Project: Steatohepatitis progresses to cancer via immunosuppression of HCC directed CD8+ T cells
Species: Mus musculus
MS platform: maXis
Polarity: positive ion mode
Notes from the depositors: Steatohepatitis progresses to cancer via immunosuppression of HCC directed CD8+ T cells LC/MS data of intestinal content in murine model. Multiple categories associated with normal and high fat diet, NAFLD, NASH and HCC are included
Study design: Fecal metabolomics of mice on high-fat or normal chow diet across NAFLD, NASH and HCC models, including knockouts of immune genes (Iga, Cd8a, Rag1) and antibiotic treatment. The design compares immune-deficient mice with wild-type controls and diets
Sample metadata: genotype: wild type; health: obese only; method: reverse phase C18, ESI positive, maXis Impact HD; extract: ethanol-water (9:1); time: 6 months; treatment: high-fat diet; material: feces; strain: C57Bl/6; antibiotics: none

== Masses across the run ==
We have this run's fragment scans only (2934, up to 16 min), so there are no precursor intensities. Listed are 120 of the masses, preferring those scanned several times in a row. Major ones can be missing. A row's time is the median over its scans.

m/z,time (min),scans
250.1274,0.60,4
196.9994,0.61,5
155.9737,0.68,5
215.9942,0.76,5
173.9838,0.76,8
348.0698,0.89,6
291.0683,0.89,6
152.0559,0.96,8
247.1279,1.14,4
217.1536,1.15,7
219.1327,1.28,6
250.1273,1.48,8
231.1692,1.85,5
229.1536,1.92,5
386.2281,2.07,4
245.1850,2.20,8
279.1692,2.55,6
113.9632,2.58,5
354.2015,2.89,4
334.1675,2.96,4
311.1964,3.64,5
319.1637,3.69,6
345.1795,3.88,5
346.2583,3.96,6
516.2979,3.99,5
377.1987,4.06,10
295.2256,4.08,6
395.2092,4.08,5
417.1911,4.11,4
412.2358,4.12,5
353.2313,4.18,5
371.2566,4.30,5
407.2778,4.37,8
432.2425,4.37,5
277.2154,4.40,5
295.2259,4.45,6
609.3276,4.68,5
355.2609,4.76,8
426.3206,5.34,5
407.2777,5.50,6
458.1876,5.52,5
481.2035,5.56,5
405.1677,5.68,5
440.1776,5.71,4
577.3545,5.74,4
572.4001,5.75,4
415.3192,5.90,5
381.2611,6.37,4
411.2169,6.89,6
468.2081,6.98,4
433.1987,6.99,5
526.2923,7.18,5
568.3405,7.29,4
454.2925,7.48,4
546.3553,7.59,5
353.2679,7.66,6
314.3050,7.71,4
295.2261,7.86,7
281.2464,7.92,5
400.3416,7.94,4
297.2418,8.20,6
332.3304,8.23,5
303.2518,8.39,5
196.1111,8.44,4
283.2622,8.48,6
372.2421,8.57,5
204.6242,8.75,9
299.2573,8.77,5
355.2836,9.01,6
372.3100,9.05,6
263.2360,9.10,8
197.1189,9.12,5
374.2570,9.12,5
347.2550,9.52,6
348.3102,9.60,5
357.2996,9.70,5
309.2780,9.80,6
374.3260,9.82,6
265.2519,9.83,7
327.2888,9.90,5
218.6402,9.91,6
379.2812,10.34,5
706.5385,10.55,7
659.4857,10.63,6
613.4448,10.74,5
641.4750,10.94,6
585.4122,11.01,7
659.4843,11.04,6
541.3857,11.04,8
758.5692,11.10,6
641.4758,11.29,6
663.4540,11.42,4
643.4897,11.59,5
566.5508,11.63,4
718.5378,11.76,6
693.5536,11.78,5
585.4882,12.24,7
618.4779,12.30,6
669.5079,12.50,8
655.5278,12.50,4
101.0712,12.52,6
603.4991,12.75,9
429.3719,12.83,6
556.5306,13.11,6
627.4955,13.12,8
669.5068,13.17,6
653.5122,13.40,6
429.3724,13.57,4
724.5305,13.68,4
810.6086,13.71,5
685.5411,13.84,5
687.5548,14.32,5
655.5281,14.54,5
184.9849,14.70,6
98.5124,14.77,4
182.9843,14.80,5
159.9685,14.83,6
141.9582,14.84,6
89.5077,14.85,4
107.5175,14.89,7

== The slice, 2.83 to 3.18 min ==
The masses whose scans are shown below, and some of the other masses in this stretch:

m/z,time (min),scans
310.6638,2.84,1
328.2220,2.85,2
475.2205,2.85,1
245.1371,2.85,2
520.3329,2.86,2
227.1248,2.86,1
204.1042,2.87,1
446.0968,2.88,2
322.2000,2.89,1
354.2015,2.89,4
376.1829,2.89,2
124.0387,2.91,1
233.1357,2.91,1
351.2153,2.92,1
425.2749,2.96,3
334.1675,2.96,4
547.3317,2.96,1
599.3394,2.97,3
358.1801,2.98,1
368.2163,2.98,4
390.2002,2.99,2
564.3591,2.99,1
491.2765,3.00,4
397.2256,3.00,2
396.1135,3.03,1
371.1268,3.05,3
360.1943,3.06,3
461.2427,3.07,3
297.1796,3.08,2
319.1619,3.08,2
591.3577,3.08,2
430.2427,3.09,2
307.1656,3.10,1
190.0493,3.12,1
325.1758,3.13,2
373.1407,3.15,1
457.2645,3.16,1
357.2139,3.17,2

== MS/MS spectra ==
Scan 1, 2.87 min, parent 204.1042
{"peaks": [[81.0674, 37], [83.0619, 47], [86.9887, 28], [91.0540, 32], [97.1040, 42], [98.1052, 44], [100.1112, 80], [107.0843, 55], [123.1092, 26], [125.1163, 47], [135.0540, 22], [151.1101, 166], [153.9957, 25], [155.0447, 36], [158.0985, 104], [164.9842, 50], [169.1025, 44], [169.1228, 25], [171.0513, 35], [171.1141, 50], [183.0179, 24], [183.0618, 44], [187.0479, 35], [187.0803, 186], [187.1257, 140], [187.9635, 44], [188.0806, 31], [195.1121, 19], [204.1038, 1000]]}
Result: Composition C9H18NO2S+; not identified further. This scan alone may not settle the call.

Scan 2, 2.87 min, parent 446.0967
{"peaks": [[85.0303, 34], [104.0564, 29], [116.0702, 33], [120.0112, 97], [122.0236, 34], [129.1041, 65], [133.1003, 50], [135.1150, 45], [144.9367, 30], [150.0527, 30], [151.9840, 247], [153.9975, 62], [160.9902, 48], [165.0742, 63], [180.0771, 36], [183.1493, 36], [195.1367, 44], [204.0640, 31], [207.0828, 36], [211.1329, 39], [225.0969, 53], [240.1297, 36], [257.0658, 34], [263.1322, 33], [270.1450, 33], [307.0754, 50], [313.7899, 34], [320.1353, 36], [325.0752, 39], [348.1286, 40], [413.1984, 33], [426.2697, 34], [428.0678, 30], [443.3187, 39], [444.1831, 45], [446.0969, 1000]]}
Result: Low-mass fragments fit 133.1003 C10H13+, 116.0702 C5H10NO2+.

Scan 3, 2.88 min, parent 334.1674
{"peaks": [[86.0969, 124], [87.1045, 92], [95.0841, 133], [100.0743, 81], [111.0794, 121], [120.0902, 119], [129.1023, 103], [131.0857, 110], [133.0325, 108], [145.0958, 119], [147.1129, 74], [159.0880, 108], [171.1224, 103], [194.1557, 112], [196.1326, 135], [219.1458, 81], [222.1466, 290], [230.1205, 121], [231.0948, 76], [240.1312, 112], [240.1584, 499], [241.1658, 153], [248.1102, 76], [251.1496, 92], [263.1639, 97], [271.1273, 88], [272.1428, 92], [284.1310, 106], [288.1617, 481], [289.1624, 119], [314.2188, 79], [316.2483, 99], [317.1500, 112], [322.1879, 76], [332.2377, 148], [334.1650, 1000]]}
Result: Losses from the precursor: CH2O2 to 288.1617. Low-mass fragments fit 131.0857 C10H11+, 129.1023 C6H13N2O+, 86.0969 C5H12N+. Possible markers: 86.0969 (leucine or isoleucine immonium). Candidate ion formulas, none certain: C15H28NO5S+ 0.26.

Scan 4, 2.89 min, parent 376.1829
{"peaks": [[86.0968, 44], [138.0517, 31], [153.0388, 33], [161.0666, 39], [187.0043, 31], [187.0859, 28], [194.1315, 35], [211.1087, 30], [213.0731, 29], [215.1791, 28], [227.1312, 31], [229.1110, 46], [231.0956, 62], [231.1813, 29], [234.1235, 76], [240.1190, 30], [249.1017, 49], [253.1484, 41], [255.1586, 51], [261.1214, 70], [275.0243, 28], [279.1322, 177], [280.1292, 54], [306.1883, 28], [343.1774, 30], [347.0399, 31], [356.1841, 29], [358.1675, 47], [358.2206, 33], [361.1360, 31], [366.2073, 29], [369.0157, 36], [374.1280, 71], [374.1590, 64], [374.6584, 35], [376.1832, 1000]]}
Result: Tentative composition C17H27N3NaO5+. Another ion of the same compound would help confirm this. (p = 0.78).
Peak formulas, by exact mass:
  86.0968: C5H12N+
  138.0517: C5H9NNaO2+
  187.0859: C11H11N2O+
  211.1087: C13H16NaO+
  213.0731: C8H14NaO5+
  215.1791: C16H23+
  231.0956: C7H16N2NaO5+
  231.1813: C13H24N2Na+
  240.1190: C10H19NNaO4+
  249.1017: C16H13N2O+
  255.1586: C14H23O4+
  376.1832: C17H27N3NaO5+ precursor

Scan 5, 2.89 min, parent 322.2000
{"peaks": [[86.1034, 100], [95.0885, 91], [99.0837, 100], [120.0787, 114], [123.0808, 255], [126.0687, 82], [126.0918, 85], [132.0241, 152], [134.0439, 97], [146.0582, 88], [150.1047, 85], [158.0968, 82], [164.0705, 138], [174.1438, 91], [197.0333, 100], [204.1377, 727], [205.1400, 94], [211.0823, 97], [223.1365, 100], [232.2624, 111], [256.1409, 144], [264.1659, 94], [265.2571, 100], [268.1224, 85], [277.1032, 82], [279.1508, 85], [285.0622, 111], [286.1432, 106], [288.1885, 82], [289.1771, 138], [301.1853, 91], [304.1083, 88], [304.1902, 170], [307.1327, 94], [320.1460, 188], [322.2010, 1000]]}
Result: C18H28NO4+; most likely C18H27NO4 as [M+H]+. No structure assigned.

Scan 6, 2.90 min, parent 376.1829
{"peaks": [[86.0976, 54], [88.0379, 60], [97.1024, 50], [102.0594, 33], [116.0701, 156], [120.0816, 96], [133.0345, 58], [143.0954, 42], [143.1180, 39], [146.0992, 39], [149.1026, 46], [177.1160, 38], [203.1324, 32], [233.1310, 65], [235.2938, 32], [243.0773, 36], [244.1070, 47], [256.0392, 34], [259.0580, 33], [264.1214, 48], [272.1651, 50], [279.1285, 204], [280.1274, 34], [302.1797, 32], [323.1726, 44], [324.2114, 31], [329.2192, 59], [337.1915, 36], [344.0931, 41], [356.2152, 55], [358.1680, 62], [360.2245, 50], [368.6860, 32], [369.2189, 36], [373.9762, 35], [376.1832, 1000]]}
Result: Composition C17H27N3NaO5+; not identified further. Another ion of the same compound would help confirm this.

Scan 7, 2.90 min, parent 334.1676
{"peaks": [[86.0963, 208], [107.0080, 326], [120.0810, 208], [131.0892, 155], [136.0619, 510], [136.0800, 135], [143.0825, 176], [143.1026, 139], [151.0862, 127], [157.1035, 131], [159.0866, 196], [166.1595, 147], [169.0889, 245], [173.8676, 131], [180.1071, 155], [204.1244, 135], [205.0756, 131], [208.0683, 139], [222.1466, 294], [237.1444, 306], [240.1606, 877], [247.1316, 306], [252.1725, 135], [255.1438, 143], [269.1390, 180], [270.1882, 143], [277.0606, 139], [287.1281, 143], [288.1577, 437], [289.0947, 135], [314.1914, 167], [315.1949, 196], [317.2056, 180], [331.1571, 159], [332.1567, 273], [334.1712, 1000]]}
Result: Losses from the precursor: C8H13NO5 to 131.0892. Low-mass fragments fit 166.1595 C11H20N+, 120.0810 C8H10N+, 86.0963 C5H12N+. Possible markers: 120.0810 (phenylalanine immonium), 86.0963 (leucine or isoleucine immonium).

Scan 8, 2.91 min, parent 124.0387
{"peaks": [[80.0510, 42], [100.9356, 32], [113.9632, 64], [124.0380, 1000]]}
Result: Tentative composition C6H6NO2+.

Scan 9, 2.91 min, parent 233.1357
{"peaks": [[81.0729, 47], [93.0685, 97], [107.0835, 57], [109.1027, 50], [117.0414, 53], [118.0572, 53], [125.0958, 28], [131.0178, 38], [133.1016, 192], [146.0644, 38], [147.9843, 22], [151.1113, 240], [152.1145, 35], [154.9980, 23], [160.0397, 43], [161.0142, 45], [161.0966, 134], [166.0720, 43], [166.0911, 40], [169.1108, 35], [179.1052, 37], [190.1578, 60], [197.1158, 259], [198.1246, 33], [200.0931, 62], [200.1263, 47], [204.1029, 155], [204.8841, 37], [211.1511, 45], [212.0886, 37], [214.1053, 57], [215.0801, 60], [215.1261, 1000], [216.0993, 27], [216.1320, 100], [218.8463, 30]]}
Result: Losses from the precursor: H2O to 215.1261, 2 H2O to 197.1158. Low-mass fragments fit 133.1016 C10H13+.

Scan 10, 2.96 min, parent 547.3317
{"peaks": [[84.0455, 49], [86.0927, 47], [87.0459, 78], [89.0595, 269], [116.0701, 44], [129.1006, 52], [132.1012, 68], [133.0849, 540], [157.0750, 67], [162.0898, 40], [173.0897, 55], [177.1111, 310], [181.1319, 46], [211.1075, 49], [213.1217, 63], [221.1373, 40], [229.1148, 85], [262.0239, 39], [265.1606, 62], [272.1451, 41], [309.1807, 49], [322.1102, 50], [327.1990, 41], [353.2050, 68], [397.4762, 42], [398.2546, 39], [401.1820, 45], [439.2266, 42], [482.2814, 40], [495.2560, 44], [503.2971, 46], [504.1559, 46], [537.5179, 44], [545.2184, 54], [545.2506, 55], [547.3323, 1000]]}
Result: Tentative composition C24H51O13+. Another ion of the same compound would help confirm this. (p = 0.63).
Peak formulas, by exact mass:
  89.0595: C4H9O2+
  133.0849: C6H13O3+
  177.1111: C8H17O4+
  221.1373: C10H21O5+
  327.1990: C14H31O8+
  547.3323: C24H51O13+ precursor

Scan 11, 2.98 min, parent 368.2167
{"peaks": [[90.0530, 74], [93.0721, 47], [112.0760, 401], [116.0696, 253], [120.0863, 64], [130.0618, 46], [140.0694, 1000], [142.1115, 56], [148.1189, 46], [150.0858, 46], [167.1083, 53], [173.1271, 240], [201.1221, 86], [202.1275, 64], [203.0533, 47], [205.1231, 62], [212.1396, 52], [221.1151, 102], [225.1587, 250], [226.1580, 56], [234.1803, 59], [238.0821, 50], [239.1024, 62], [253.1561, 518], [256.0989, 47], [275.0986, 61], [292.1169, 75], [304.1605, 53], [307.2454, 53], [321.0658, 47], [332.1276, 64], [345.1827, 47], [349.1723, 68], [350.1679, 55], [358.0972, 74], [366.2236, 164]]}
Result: C18H30N3O5+; most likely C18H29N3O5 as [M+H]+. No structure assigned. (p = 0.75).
Peak formulas, by exact mass:
  112.0760: C6H10NO+
  116.0696: C5H10NO2+
  140.0694: C7H10NO2+
  173.1271: C8H17N2O2+
  201.1221: C9H17N2O3+
  212.1396: C10H18N3O2+
  221.1151: C11H15N3O2+•
  225.1587: C12H21N2O2+
  226.1580: C16H20N+
  234.1803: C10H24N3O3+
  238.0821: C10H12N3O4+
  239.1024: C11H15N2O4+
  253.1561: C16H19N3+•

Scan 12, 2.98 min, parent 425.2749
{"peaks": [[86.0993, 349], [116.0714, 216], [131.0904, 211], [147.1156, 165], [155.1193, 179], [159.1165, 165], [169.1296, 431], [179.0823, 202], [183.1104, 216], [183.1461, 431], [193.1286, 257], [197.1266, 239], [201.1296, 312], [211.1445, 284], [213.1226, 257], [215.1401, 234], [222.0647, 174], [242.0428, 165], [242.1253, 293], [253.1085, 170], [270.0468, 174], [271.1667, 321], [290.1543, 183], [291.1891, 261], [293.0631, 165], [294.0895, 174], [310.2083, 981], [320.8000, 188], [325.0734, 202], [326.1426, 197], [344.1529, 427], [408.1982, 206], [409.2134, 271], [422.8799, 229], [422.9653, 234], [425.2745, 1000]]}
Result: Tentative composition C21H37N4O5+.

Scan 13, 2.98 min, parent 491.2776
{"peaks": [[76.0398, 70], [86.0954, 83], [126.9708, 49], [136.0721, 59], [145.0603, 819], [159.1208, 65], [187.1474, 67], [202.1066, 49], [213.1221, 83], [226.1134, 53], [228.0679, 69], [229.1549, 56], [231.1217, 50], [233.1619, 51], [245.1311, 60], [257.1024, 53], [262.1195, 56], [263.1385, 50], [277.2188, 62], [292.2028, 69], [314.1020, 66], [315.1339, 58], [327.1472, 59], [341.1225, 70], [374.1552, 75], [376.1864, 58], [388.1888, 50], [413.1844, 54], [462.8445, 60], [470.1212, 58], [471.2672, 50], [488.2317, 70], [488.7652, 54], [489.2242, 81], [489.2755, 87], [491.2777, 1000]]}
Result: Low-mass fragments fit 145.0603 C5H9N2O3+, 86.0954 C5H12N+, 76.0398 C2H6NO2+.

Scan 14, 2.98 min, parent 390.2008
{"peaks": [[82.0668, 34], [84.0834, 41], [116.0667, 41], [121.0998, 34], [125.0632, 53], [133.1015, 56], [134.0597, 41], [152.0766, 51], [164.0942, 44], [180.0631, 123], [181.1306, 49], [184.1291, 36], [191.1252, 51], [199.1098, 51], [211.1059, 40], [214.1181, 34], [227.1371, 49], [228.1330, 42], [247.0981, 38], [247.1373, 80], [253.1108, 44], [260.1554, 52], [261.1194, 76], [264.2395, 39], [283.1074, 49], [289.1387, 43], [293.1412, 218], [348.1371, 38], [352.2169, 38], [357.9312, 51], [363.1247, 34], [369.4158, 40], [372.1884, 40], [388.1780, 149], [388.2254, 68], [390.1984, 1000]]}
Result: Tentative composition C18H29N3NaO5+. Another ion of the same compound would help confirm this.

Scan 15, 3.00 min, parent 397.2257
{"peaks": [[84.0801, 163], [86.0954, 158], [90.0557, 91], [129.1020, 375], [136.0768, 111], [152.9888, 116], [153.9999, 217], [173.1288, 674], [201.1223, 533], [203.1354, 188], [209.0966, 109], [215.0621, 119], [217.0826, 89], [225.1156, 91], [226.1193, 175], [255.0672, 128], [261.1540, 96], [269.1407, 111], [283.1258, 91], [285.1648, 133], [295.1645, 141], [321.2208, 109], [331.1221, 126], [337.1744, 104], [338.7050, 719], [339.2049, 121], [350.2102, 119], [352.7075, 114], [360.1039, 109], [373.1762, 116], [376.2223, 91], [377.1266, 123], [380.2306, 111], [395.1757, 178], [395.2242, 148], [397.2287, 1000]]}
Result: Low-mass fragments fit 129.1020 C6H13N2O+, 86.0954 C5H12N+, 84.0801 C5H10N+. Possible markers: 86.0954 (leucine or isoleucine immonium), 84.0801 (lysine or pipecolate immonium).

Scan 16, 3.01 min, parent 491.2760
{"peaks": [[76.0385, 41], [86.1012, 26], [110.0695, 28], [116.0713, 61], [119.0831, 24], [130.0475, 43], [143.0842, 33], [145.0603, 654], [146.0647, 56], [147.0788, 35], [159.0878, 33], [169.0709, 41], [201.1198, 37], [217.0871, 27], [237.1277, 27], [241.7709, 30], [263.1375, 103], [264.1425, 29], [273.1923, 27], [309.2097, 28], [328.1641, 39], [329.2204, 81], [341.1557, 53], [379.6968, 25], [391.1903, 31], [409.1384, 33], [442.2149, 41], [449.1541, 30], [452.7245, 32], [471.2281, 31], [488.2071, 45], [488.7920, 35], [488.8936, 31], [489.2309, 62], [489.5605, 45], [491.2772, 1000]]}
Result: Low-mass fragments fit 145.0603 C5H9N2O3+, 76.0385 C2H6NO2+.

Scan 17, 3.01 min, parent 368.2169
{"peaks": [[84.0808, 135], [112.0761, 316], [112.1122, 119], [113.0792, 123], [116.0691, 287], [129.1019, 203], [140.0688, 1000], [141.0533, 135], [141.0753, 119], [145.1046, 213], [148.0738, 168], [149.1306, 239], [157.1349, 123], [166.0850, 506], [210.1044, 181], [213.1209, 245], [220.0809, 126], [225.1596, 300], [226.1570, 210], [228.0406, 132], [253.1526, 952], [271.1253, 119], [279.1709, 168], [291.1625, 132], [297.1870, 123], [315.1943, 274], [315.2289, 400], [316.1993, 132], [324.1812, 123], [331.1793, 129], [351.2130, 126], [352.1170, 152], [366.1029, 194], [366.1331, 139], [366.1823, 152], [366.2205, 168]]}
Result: Tentative composition C18H30N3O5+.

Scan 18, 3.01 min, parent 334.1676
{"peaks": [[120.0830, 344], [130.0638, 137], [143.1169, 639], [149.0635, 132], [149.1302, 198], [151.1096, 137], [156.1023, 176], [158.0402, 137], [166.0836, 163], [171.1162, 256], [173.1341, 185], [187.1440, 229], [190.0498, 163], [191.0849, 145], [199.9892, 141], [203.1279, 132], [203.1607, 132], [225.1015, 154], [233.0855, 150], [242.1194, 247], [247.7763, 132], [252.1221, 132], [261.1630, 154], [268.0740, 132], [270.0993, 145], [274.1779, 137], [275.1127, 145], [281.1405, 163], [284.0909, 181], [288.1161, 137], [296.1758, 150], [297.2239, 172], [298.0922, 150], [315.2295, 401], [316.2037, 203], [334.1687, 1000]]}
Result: Composition C15H28NO5S+; not identified further. This scan alone may not settle the call.

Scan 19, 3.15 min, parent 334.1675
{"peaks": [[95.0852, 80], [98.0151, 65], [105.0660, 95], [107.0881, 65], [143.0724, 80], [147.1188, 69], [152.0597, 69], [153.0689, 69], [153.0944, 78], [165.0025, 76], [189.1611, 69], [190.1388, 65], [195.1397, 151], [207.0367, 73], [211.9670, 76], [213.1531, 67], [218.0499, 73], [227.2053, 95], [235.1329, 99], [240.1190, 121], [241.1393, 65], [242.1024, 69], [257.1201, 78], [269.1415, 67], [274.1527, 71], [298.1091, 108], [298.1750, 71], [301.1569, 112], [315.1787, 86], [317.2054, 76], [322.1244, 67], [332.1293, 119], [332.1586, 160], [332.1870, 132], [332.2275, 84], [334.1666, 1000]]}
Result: Composition C15H28NO5S+; not identified further. This scan alone may not settle the call.

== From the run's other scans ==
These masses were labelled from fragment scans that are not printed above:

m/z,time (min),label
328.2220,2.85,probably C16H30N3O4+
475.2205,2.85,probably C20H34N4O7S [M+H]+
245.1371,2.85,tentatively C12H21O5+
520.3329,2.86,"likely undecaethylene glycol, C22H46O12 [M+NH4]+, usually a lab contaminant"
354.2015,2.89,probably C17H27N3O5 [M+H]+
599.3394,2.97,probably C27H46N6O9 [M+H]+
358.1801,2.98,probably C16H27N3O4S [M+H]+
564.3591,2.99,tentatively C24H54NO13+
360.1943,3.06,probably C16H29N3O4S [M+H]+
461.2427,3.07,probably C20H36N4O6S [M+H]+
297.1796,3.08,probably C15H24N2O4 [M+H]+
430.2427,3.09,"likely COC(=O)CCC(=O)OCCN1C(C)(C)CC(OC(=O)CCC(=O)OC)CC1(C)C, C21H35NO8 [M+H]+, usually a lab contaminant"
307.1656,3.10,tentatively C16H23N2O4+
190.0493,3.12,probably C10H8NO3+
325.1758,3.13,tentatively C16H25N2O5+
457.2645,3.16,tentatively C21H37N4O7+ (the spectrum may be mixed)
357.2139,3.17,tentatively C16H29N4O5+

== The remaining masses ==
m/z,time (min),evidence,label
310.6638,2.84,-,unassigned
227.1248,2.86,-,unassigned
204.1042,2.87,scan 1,probably C9H18NO2S+
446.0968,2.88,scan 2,unassigned
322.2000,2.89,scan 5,probably C18H27NO4 [M+H]+
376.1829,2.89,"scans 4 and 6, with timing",probably [M+Na]+ of the molecule that gives 354.2015 (C17H27N3O5)
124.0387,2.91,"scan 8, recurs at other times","tentatively C6H6NO2+ (perhaps background, or a peak's tail)"
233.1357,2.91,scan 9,unassigned
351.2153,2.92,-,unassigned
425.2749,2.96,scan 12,tentatively C21H37N4O5+
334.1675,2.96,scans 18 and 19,probably C15H28NO5S+
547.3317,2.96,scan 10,"tentatively C24H51O13+, in a PEG-type series, so probably a contaminant"
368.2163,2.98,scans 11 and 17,probably C18H29N3O5 [M+H]+
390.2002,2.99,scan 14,tentatively C18H29N3NaO5+
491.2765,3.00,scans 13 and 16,unassigned
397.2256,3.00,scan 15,unassigned
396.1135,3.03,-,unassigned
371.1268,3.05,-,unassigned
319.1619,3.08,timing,probably [M+Na]+ of the molecule that gives 297.1796 (C15H24N2O4)
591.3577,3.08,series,"likely an ethoxylated polymer, in a series 44.026 Da apart in neutral mass"
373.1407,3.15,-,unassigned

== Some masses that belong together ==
- At 2.89 min, 2 masses probably come from one molecule, C17H27N3O5: 354.2015 [M+H]+ and 376.1829 [M+Na]+.
- At 3.08 min, 2 masses probably come from one molecule, C15H24N2O4: 297.1796 [M+H]+ and 319.1619 [M+Na]+.